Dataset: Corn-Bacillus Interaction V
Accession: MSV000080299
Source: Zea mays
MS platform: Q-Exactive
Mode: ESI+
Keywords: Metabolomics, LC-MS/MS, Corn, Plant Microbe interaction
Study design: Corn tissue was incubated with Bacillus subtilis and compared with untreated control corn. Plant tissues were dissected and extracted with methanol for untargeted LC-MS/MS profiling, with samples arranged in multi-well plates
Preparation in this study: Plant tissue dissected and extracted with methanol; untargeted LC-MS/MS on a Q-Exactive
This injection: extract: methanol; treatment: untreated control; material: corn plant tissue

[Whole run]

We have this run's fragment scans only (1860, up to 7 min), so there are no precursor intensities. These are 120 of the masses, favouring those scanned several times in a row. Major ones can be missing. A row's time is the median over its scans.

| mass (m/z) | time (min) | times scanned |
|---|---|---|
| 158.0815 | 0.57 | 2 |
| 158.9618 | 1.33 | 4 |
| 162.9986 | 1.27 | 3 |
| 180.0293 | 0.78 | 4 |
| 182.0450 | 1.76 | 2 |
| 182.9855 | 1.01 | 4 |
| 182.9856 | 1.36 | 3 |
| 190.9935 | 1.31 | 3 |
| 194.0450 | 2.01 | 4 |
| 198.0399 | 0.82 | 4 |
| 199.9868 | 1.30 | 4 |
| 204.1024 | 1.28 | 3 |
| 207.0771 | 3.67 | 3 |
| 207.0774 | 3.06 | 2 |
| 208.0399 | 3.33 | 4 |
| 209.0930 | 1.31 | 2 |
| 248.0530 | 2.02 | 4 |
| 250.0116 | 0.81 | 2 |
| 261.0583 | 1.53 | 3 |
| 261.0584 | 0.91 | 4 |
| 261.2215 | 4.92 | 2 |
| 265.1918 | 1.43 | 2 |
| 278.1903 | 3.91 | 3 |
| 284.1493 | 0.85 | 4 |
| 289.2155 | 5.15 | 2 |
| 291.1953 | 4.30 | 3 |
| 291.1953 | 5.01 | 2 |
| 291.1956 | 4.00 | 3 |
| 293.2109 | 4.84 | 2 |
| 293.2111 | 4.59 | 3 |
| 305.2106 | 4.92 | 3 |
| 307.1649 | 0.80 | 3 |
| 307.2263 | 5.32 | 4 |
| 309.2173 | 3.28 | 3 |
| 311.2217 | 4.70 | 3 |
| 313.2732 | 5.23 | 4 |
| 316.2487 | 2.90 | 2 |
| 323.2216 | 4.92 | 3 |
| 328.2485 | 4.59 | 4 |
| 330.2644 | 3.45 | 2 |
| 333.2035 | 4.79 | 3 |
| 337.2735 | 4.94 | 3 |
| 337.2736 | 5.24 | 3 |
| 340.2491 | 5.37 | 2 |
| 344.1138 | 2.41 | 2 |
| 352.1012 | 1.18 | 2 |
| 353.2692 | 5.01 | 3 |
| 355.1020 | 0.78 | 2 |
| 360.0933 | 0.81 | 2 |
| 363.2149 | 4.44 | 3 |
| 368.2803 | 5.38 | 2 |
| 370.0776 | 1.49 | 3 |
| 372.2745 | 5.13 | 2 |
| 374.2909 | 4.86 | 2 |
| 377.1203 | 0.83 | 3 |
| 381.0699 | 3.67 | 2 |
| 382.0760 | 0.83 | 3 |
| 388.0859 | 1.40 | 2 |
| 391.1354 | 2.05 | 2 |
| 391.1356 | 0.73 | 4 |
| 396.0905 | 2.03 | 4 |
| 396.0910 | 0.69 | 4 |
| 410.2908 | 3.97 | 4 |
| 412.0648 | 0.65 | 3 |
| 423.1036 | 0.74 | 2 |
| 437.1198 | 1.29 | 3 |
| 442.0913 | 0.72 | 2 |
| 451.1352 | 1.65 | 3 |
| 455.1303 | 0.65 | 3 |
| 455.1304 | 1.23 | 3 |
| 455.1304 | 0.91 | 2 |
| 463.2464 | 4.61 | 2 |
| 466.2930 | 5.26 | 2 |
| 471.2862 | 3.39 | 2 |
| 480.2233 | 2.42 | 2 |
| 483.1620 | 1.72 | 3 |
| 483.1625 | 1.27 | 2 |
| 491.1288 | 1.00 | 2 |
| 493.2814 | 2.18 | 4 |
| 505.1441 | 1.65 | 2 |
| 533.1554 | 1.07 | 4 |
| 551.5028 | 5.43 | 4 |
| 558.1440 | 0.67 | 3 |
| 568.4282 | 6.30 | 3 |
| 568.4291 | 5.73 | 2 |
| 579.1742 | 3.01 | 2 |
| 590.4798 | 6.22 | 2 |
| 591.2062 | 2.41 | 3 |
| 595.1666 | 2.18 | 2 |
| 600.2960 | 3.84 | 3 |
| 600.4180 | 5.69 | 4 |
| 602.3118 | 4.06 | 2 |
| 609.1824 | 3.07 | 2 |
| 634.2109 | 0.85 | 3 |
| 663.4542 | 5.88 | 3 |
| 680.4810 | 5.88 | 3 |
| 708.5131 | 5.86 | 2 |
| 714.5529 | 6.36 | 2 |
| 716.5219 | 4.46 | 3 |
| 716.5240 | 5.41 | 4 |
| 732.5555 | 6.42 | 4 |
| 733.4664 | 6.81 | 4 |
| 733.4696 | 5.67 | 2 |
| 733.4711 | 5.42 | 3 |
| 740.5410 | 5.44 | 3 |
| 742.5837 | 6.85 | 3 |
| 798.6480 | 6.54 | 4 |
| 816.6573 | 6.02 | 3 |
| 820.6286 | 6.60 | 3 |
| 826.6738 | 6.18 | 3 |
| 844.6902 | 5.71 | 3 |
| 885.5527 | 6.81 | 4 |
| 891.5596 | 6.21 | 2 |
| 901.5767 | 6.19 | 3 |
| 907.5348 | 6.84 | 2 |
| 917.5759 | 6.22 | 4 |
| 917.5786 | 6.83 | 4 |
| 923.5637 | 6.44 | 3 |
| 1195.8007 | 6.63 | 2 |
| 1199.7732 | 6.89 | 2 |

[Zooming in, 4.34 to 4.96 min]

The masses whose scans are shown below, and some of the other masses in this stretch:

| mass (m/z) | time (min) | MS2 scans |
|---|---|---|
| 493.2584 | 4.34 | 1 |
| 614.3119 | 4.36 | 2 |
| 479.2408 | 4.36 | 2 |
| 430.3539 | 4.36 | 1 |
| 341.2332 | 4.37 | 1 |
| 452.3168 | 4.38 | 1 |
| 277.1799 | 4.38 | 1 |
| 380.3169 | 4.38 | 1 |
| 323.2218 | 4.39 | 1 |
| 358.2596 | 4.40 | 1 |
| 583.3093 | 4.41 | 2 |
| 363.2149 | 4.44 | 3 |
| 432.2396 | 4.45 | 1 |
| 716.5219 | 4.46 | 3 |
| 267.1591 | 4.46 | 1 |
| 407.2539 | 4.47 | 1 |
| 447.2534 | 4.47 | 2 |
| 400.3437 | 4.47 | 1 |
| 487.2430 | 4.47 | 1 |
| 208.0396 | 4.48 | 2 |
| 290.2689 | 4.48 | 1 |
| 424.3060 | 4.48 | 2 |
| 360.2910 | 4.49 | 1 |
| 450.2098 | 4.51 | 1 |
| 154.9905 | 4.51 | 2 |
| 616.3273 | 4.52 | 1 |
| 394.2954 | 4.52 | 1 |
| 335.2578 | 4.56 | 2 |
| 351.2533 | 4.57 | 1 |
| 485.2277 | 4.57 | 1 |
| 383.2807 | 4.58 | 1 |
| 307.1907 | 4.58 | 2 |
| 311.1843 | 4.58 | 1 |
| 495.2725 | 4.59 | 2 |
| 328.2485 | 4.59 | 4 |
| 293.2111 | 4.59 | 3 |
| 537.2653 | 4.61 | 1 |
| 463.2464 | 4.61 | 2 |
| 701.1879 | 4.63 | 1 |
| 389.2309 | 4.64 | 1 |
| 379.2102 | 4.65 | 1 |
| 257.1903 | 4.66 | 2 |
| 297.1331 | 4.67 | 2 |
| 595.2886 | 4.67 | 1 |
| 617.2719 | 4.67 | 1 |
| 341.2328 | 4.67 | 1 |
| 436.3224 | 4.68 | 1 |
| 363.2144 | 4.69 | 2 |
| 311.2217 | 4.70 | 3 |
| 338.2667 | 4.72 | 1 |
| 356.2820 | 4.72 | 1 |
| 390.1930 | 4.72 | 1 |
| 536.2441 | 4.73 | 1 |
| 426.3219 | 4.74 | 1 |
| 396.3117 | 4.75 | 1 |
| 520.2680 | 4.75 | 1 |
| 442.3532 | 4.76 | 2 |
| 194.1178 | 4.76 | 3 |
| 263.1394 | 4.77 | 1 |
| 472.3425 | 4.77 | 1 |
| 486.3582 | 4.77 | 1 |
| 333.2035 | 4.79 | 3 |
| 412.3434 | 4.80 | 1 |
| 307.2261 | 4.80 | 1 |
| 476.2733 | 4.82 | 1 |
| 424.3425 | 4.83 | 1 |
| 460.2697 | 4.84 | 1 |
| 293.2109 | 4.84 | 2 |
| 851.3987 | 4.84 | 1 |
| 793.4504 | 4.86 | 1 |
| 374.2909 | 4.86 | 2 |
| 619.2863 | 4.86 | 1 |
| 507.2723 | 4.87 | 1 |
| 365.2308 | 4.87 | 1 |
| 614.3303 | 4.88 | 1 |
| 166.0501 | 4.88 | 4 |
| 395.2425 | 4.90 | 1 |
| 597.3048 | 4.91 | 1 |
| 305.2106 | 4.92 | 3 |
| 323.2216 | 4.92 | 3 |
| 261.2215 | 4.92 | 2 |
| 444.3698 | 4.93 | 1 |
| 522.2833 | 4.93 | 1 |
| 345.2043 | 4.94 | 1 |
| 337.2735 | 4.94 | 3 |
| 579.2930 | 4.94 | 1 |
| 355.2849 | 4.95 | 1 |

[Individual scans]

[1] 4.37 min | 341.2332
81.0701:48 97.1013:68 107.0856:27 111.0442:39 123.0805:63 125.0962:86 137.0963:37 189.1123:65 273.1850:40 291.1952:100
A weak lead: FA 18:3;O3 methyl ester, C19H32O5, [M+H]+.
Peak formulas, by exact mass: m/z 81.0701 C6H9+; m/z 97.1013 C7H13+; m/z 107.0856 C8H11+; m/z 111.0442 C6H7O2+; m/z 123.0805 C8H11O+; m/z 125.0962 C8H13O+; m/z 137.0963 C9H13O+; m/z 189.1123 C9H17O4+; m/z 273.1850 C18H25O2+; m/z 291.1952 C18H27O3+

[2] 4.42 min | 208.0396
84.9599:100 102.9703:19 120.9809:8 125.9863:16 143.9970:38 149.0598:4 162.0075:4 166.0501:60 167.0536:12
Likely calcium adduct ion: CaC7H10N3O2+. This scan alone may not settle the call.

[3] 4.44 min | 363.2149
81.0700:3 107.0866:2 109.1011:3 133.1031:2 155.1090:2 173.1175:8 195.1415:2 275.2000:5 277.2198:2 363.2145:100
Comes out with scan 1, and together they fit one molecule, C19H32O5, as [M+H]+ there and [M+Na]+ here. The ion is then C19H32NaO5+.

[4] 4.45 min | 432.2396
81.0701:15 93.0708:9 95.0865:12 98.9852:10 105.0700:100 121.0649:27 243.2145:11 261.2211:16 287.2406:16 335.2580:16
Ion C24H34NO6+, likely [M+NH4]+ of C24H30O6; structure open. This scan alone may not settle the call.
Peak formulas, by exact mass: m/z 81.0701 C6H9+; m/z 93.0708 C7H9+; m/z 95.0865 C7H11+; m/z 105.0700 C8H9+; m/z 121.0649 C8H9O+; m/z 261.2211 C18H29O+

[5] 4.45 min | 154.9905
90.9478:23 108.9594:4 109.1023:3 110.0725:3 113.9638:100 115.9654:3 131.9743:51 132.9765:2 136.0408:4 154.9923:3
Reads as inorganic or metal-containing ion.

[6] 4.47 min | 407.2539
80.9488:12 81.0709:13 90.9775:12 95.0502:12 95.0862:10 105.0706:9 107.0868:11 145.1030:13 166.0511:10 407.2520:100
Small ions: 105.0706 C8H9+, 95.0862 C7H11+.

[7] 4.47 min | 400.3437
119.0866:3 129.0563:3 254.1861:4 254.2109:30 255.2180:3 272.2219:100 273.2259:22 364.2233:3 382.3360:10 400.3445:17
Composition C23H46NO4+; not identified further.
Peak formulas, by exact mass: m/z 254.2109 C15H28NO2+; m/z 272.2219 C15H30NO3+; m/z 400.3445 C23H46NO4+ (precursor)

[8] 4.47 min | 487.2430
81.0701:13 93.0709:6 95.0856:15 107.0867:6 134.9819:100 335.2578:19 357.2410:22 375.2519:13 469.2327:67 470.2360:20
Ion formula probably C22H41NaO8P+.
Peak formulas, by exact mass: m/z 81.0701 C6H9+; m/z 93.0709 C7H9+; m/z 95.0856 C7H11+; m/z 134.9819 CH5NaO4P+; m/z 335.2578 C21H35O3+; m/z 375.2519 C21H36NaO4+; m/z 469.2327 C22H39NaO7P+

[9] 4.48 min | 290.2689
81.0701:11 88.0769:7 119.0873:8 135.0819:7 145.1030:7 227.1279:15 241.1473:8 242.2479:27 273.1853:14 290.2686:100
Ion formula probably C16H36NO3+.

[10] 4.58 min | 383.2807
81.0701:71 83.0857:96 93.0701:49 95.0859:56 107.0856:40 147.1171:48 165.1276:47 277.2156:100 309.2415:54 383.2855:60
Composition C22H39O5+; not identified further.
Peak formulas, by exact mass: m/z 81.0701 C6H9+; m/z 83.0857 C6H11+; m/z 93.0701 C7H9+; m/z 95.0859 C7H11+; m/z 107.0856 C8H11+; m/z 147.1171 C11H15+; m/z 165.1276 C11H17O+; m/z 277.2156 C18H29O2+; m/z 309.2415 C19H33O3+

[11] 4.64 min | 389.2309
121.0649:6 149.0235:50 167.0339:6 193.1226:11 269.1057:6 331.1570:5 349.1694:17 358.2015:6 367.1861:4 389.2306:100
Small ions: 121.0649 C8H9O+.

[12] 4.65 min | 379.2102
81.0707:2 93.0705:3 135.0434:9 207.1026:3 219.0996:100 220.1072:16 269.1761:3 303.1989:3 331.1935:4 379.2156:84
Tentative formulas, best first: C19H32NaO6+, score 0.09.

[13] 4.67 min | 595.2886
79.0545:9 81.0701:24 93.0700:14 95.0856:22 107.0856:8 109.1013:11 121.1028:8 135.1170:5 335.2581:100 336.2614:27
Probably LPI 18:3, C27H47O12P, as [M+H]+.
Peak formulas, by exact mass: m/z 79.0545 C6H7+; m/z 81.0701 C6H9+; m/z 93.0700 C7H9+; m/z 95.0856 C7H11+; m/z 107.0856 C8H11+; m/z 109.1013 C8H13+; m/z 135.1170 C10H15+; m/z 335.2581 C21H35O3+

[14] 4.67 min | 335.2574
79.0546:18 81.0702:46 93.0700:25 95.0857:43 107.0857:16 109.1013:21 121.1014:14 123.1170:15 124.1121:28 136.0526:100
Small ions: 124.1121 C8H14N+, 123.1170 C9H15+, 121.1014 C9H13+, 109.1013 C8H13+, 107.0857 C8H11+, 95.0857 C7H11+, 93.0700 C7H9+, 81.0702 C6H9+, 79.0546 C6H7+.

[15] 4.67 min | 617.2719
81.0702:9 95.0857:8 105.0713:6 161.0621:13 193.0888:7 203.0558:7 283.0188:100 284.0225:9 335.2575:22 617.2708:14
Appears at about the same time as scan 13, and together they fit one molecule, C27H47O12P, as [M+H]+ there and [M+Na]+ here. A weak lead: LPI 18:3, C27H47O12P, [M+Na]+.
Peak formulas, by exact mass: m/z 81.0702 C6H9+; m/z 95.0857 C7H11+; m/z 203.0558 C8H11O6+; m/z 283.0188 C6H13NaO9P+; m/z 617.2708 C27H47NaO12P+ (precursor)

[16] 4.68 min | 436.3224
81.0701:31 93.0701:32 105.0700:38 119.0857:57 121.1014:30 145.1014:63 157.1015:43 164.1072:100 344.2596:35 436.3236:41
Level 4: C29H42NO2+.
Peak formulas, by exact mass: m/z 81.0701 C6H9+; m/z 93.0701 C7H9+; m/z 105.0700 C8H9+; m/z 119.0857 C9H11+; m/z 121.1014 C9H13+; m/z 145.1014 C11H13+; m/z 157.1015 C12H13+; m/z 164.1072 C10H14NO+; m/z 344.2596 C22H34NO2+; m/z 436.3236 C29H42NO2+ (precursor)

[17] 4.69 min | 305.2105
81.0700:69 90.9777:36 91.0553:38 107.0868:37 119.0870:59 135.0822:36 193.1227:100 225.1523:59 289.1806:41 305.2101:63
Composition C19H29O3+; not identified further. This scan alone may not settle the call.

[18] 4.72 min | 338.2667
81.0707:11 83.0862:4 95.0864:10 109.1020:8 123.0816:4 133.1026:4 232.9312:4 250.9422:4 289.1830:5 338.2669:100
Composition C18H37NNaO3+; not identified further. This ion alone may not settle the call.
Peak formulas, by exact mass: m/z 81.0707 C6H9+; m/z 83.0862 C6H11+; m/z 95.0864 C7H11+; m/z 109.1020 C8H13+; m/z 338.2669 C18H37NNaO3+ (precursor)

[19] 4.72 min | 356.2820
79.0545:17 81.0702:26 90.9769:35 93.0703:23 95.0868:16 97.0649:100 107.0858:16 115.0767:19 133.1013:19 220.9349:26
Ion C20H38NO4+, likely [M+NH4]+ of C20H34O4; structure open. This scan alone may not settle the call.
Peak formulas, by exact mass: m/z 79.0545 C6H7+; m/z 81.0702 C6H9+; m/z 93.0703 C7H9+; m/z 97.0649 C6H9O+; m/z 107.0858 C8H11+; m/z 133.1013 C10H13+

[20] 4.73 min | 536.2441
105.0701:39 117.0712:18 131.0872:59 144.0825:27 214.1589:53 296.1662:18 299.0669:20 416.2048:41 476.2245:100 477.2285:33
Precursor loses C2H4O2 to 476.2245. Small ions: 105.0701 C8H9+.

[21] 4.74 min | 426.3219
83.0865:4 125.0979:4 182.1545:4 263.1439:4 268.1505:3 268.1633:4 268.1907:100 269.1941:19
Tentative formulas, best first: C24H44NO5+, score 0.70. Assuming C24H44NO5+: assigned product ions: 268.1907 C15H26NO3+, 182.1545 C11H20NO+.

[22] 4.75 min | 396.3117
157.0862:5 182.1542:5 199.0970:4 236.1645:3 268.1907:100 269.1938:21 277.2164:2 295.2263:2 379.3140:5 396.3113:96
Tentative formulas, best first: C23H42NO4+, score 0.80. Assuming C23H42NO4+: assigned ions: 268.1907 C15H26NO3+, 199.0970 C10H15O4+, 182.1542 C11H20NO+, 157.0862 C8H13O3+.

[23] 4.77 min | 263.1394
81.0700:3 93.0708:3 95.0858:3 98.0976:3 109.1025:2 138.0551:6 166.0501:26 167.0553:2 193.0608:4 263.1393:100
Ion C14H19N2O3+, likely [M+H]+ of C14H18N2O3; structure open. This scan alone may not settle the call.
Peak formulas, by exact mass: m/z 81.0700 C6H9+; m/z 93.0708 C7H9+; m/z 95.0858 C7H11+; m/z 138.0551 C7H8NO2+; m/z 166.0501 C8H8NO3+; m/z 193.0608 C9H9N2O3+; m/z 263.1393 C14H19N2O3+ (precursor)

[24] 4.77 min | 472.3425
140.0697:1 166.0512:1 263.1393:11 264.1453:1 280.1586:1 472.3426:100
Ion formula probably C29H46NO4+.

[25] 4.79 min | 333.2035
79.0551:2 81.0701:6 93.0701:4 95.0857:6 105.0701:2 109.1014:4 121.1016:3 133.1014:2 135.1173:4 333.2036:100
Ion formula probably C18H30NaO4+.
Peak formulas, by exact mass: m/z 79.0551 C6H7+; m/z 81.0701 C6H9+; m/z 93.0701 C7H9+; m/z 95.0857 C7H11+; m/z 105.0701 C8H9+; m/z 109.1014 C8H13+; m/z 121.1016 C9H13+; m/z 133.1014 C10H13+; m/z 135.1173 C10H15+; m/z 333.2036 C18H30NaO4+ (precursor)

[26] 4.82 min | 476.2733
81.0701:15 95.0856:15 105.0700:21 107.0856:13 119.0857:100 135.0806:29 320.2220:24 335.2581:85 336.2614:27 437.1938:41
Small ions: 135.0806 C9H11O+, 119.0857 C9H11+, 107.0856 C8H11+, 105.0700 C8H9+, 95.0856 C7H11+, 81.0701 C6H9+.

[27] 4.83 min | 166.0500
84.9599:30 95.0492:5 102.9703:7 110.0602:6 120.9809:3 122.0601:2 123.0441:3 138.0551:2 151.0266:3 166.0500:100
Likely calcium adduct ion: CaC2H12N3O3+.

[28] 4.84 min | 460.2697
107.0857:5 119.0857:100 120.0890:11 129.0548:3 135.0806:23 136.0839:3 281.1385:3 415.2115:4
Ion C26H38NO6+, likely [M+NH4]+ of C26H34O6; structure open. This scan alone may not settle the call.
Peak formulas, by exact mass: m/z 107.0857 C8H11+; m/z 119.0857 C9H11+; m/z 135.0806 C9H11O+; m/z 415.2115 C24H31O6+

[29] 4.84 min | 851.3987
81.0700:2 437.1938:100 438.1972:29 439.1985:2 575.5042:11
Ion formula probably C48H60NaO12+.
Peak formulas, by exact mass: m/z 437.1938 C24H30NaO6+

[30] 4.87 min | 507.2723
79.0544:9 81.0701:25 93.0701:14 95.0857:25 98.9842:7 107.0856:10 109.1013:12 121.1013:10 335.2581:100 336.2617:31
Probably LPG 18:3, C24H43O9P, as [M+H]+.
Peak formulas, by exact mass: m/z 79.0544 C6H7+; m/z 81.0701 C6H9+; m/z 93.0701 C7H9+; m/z 95.0857 C7H11+; m/z 98.9842 H4O4P+; m/z 107.0856 C8H11+; m/z 109.1013 C8H13+; m/z 121.1013 C9H13+; m/z 335.2581 C21H35O3+

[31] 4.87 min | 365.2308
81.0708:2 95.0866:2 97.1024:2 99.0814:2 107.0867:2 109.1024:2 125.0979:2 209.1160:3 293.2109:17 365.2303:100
Ion C19H34NaO5+, likely [M+Na]+ of C19H34O5; structure open. This ion alone may not settle the call.
Peak formulas, by exact mass: m/z 81.0708 C6H9+; m/z 95.0866 C7H11+; m/z 99.0814 C6H11O+; m/z 209.1160 C10H18NaO3+; m/z 293.2109 C18H29O3+; m/z 365.2303 C19H34NaO5+ (precursor)

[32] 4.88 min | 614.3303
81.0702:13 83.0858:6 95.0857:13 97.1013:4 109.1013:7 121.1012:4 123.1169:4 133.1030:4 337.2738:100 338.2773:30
A weak lead: LPI 18:2, C27H49O12P, [M+NH4]+.
Peak formulas, by exact mass: m/z 81.0702 C6H9+; m/z 83.0858 C6H11+; m/z 95.0857 C7H11+; m/z 97.1013 C7H13+; m/z 109.1013 C8H13+; m/z 123.1169 C9H15+; m/z 337.2738 C21H37O3+

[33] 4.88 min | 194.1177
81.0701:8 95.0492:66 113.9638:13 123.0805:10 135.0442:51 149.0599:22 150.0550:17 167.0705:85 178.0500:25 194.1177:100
Composition C11H16NO2+; not identified further.
Peak formulas, by exact mass: m/z 81.0701 C6H9+; m/z 95.0492 C6H7O+; m/z 123.0805 C8H11O+; m/z 135.0442 C8H7O2+; m/z 149.0599 C9H9O2+; m/z 150.0550 C8H8NO2+; m/z 194.1177 C11H16NO2+ (precursor)

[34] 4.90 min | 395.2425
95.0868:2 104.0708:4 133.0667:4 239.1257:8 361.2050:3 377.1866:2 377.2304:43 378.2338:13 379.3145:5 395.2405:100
Ion C20H36NaO6+, likely [M+Na]+ of C20H36O6; structure open. This scan alone may not settle the call.
Peak formulas, by exact mass: m/z 239.1257 C11H20NaO4+; m/z 377.2304 C20H34NaO5+; m/z 395.2405 C20H36NaO6+ (precursor)

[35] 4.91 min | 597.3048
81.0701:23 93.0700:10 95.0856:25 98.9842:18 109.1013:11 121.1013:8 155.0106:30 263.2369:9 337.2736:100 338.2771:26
Elutes with scan 32, and together they fit one molecule, C27H49O12P, as [M+NH4]+ there and [M+H]+ here. A weak lead: LPI 18:2, C27H49O12P, [M+H]+.
Peak formulas, by exact mass: m/z 81.0701 C6H9+; m/z 93.0700 C7H9+; m/z 95.0856 C7H11+; m/z 98.9842 H4O4P+; m/z 109.1013 C8H13+; m/z 121.1013 C9H13+; m/z 155.0106 C3H8O5P+; m/z 263.2369 C18H31O+; m/z 337.2736 C21H37O3+

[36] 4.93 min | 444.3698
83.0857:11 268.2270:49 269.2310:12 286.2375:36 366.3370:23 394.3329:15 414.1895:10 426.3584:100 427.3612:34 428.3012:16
Ion C25H50NO5+, likely [M+H]+ of C25H49NO5; structure open.
Peak formulas, by exact mass: m/z 83.0857 C6H11+; m/z 268.2270 C16H30NO2+; m/z 286.2375 C16H32NO3+; m/z 366.3370 C23H44NO2+; m/z 394.3329 C24H44NO3+; m/z 426.3584 C25H48NO4+

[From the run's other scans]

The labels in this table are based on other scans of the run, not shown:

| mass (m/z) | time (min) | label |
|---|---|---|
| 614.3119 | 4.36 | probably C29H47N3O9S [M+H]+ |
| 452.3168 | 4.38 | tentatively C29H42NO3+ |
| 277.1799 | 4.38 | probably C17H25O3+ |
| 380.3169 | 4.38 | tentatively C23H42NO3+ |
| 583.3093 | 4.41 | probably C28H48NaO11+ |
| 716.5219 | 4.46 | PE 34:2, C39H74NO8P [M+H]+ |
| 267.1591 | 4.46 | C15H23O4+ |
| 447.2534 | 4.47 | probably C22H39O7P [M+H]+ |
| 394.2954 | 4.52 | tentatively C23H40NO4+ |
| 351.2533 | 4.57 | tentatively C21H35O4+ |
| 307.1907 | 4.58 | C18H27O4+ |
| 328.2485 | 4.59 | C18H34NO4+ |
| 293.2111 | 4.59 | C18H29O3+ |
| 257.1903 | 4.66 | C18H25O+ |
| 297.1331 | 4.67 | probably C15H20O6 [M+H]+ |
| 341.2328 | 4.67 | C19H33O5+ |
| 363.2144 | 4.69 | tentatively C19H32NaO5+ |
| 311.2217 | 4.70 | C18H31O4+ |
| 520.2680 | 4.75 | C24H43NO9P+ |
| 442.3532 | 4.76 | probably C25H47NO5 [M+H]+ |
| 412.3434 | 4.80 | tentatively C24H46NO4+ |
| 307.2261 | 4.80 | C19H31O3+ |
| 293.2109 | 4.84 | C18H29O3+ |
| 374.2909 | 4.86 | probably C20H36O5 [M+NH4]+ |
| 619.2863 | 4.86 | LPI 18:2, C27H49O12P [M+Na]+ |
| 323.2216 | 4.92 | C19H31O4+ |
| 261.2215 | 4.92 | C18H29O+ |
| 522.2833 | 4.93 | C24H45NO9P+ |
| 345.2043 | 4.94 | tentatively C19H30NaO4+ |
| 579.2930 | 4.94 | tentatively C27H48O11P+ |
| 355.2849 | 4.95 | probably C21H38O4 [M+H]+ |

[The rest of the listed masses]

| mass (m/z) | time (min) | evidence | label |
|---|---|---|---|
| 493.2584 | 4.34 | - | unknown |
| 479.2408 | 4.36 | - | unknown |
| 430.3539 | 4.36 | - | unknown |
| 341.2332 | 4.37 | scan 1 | tentatively FA 18:3;O3 methyl ester, C19H32O5 [M+H]+ |
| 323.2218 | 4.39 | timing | probably [M+H-H2O]+ of the molecule that gives 341.2332 (tentatively FA 18:3;O3 methyl ester) |
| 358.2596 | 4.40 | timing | probably [M+NH4]+ of the molecule that gives 341.2332 (tentatively FA 18:3;O3 methyl ester) |
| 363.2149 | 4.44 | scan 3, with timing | probably [M+Na]+ of the molecule that gives 341.2332 (tentatively FA 18:3;O3 methyl ester) |
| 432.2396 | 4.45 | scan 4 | probably C24H30O6 [M+NH4]+ |
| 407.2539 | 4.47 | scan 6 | unknown |
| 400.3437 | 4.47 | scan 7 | C23H46NO4+ |
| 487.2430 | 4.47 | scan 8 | tentatively C22H41NaO8P+ |
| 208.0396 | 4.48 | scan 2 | probably a calcium adduct ion |
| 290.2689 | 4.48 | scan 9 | tentatively C16H36NO3+ |
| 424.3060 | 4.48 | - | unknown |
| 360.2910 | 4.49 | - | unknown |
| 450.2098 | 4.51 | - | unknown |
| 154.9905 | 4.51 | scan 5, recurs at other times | probably an inorganic or metal-containing ion (perhaps background, or a peak's tail) |
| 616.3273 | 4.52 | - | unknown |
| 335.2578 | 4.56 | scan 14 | unknown |
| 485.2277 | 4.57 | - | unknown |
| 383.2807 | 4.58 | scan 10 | C22H39O5+ |
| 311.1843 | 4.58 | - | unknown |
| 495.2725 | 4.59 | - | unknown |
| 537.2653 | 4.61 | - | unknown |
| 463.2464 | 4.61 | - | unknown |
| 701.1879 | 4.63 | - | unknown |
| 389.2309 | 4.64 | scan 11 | unknown |
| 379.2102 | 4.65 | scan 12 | unknown |
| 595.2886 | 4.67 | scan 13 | likely LPI 18:3, C27H47O12P [M+H]+ |
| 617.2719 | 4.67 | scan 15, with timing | probably [M+Na]+ of the molecule that gives 595.2886 (likely LPI 18:3) |
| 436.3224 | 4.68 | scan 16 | C29H42NO2+ |
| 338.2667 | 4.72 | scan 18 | probably C18H37NNaO3+ |
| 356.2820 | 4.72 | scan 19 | probably C20H34O4 [M+NH4]+ |
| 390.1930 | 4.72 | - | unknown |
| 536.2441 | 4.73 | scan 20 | unknown |
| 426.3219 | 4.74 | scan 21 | unknown |
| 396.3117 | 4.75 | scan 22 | unknown |
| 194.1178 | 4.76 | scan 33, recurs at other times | C11H16NO2+ (perhaps background, or a peak's tail) |
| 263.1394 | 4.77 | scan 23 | probably C14H18N2O3 [M+H]+ |
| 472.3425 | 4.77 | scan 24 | tentatively C29H46NO4+ |
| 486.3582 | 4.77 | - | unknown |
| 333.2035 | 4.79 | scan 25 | tentatively C18H30NaO4+ |
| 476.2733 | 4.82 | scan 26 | unknown |
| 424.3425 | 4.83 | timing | probably [M+H-H2O]+ of the molecule that gives 442.3532 (C25H47NO5) |
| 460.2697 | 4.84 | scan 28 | probably C26H34O6 [M+NH4]+ |
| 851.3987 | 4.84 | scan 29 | tentatively C48H60NaO12+ |
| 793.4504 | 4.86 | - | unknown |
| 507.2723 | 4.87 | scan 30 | likely LPG 18:3, C24H43O9P [M+H]+ |
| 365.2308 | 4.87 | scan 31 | probably C19H34O5 [M+Na]+ |
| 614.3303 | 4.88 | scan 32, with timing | probably [M+NH4]+ of the molecule that gives 619.2863 (LPI 18:2) |
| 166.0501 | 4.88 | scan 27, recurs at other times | probably a calcium adduct ion (perhaps background, or a peak's tail) |
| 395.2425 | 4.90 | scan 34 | probably C20H36O6 [M+Na]+ |
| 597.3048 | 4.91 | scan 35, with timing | probably [M+H]+ of the molecule that gives 619.2863 (LPI 18:2) |
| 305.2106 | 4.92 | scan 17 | probably C19H29O3+ |
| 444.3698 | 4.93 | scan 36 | probably C25H49NO5 [M+H]+ |
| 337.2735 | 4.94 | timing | probably [M+H-H2O]+ of the molecule that gives 355.2849 (C21H38O4) |

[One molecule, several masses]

- At 4.37 min, 4 masses probably come from one molecule, tentatively FA 18:3;O3 methyl ester (C19H32O5): 341.2332 [M+H]+, 363.2149 [M+Na]+, 358.2596 [M+NH4]+ and 323.2218 [M+H-H2O]+.
- At 4.67 min, 2 masses probably come from one molecule, likely LPI 18:3 (C27H47O12P): 595.2886 [M+H]+ and 617.2719 [M+Na]+.
- At 4.76 min, 2 masses probably come from one molecule, C25H47NO5: 442.3532 [M+H]+ and 424.3425 [M+H-H2O]+.
- At 4.86 min, 3 masses probably come from one molecule, LPI 18:2 (C27H49O12P): 619.2863 [M+Na]+, 597.3048 [M+H]+ and 614.3303 [M+NH4]+.
- At 4.95 min, 2 masses probably come from one molecule, C21H38O4: 355.2849 [M+H]+ and 337.2735 [M+H-H2O]+.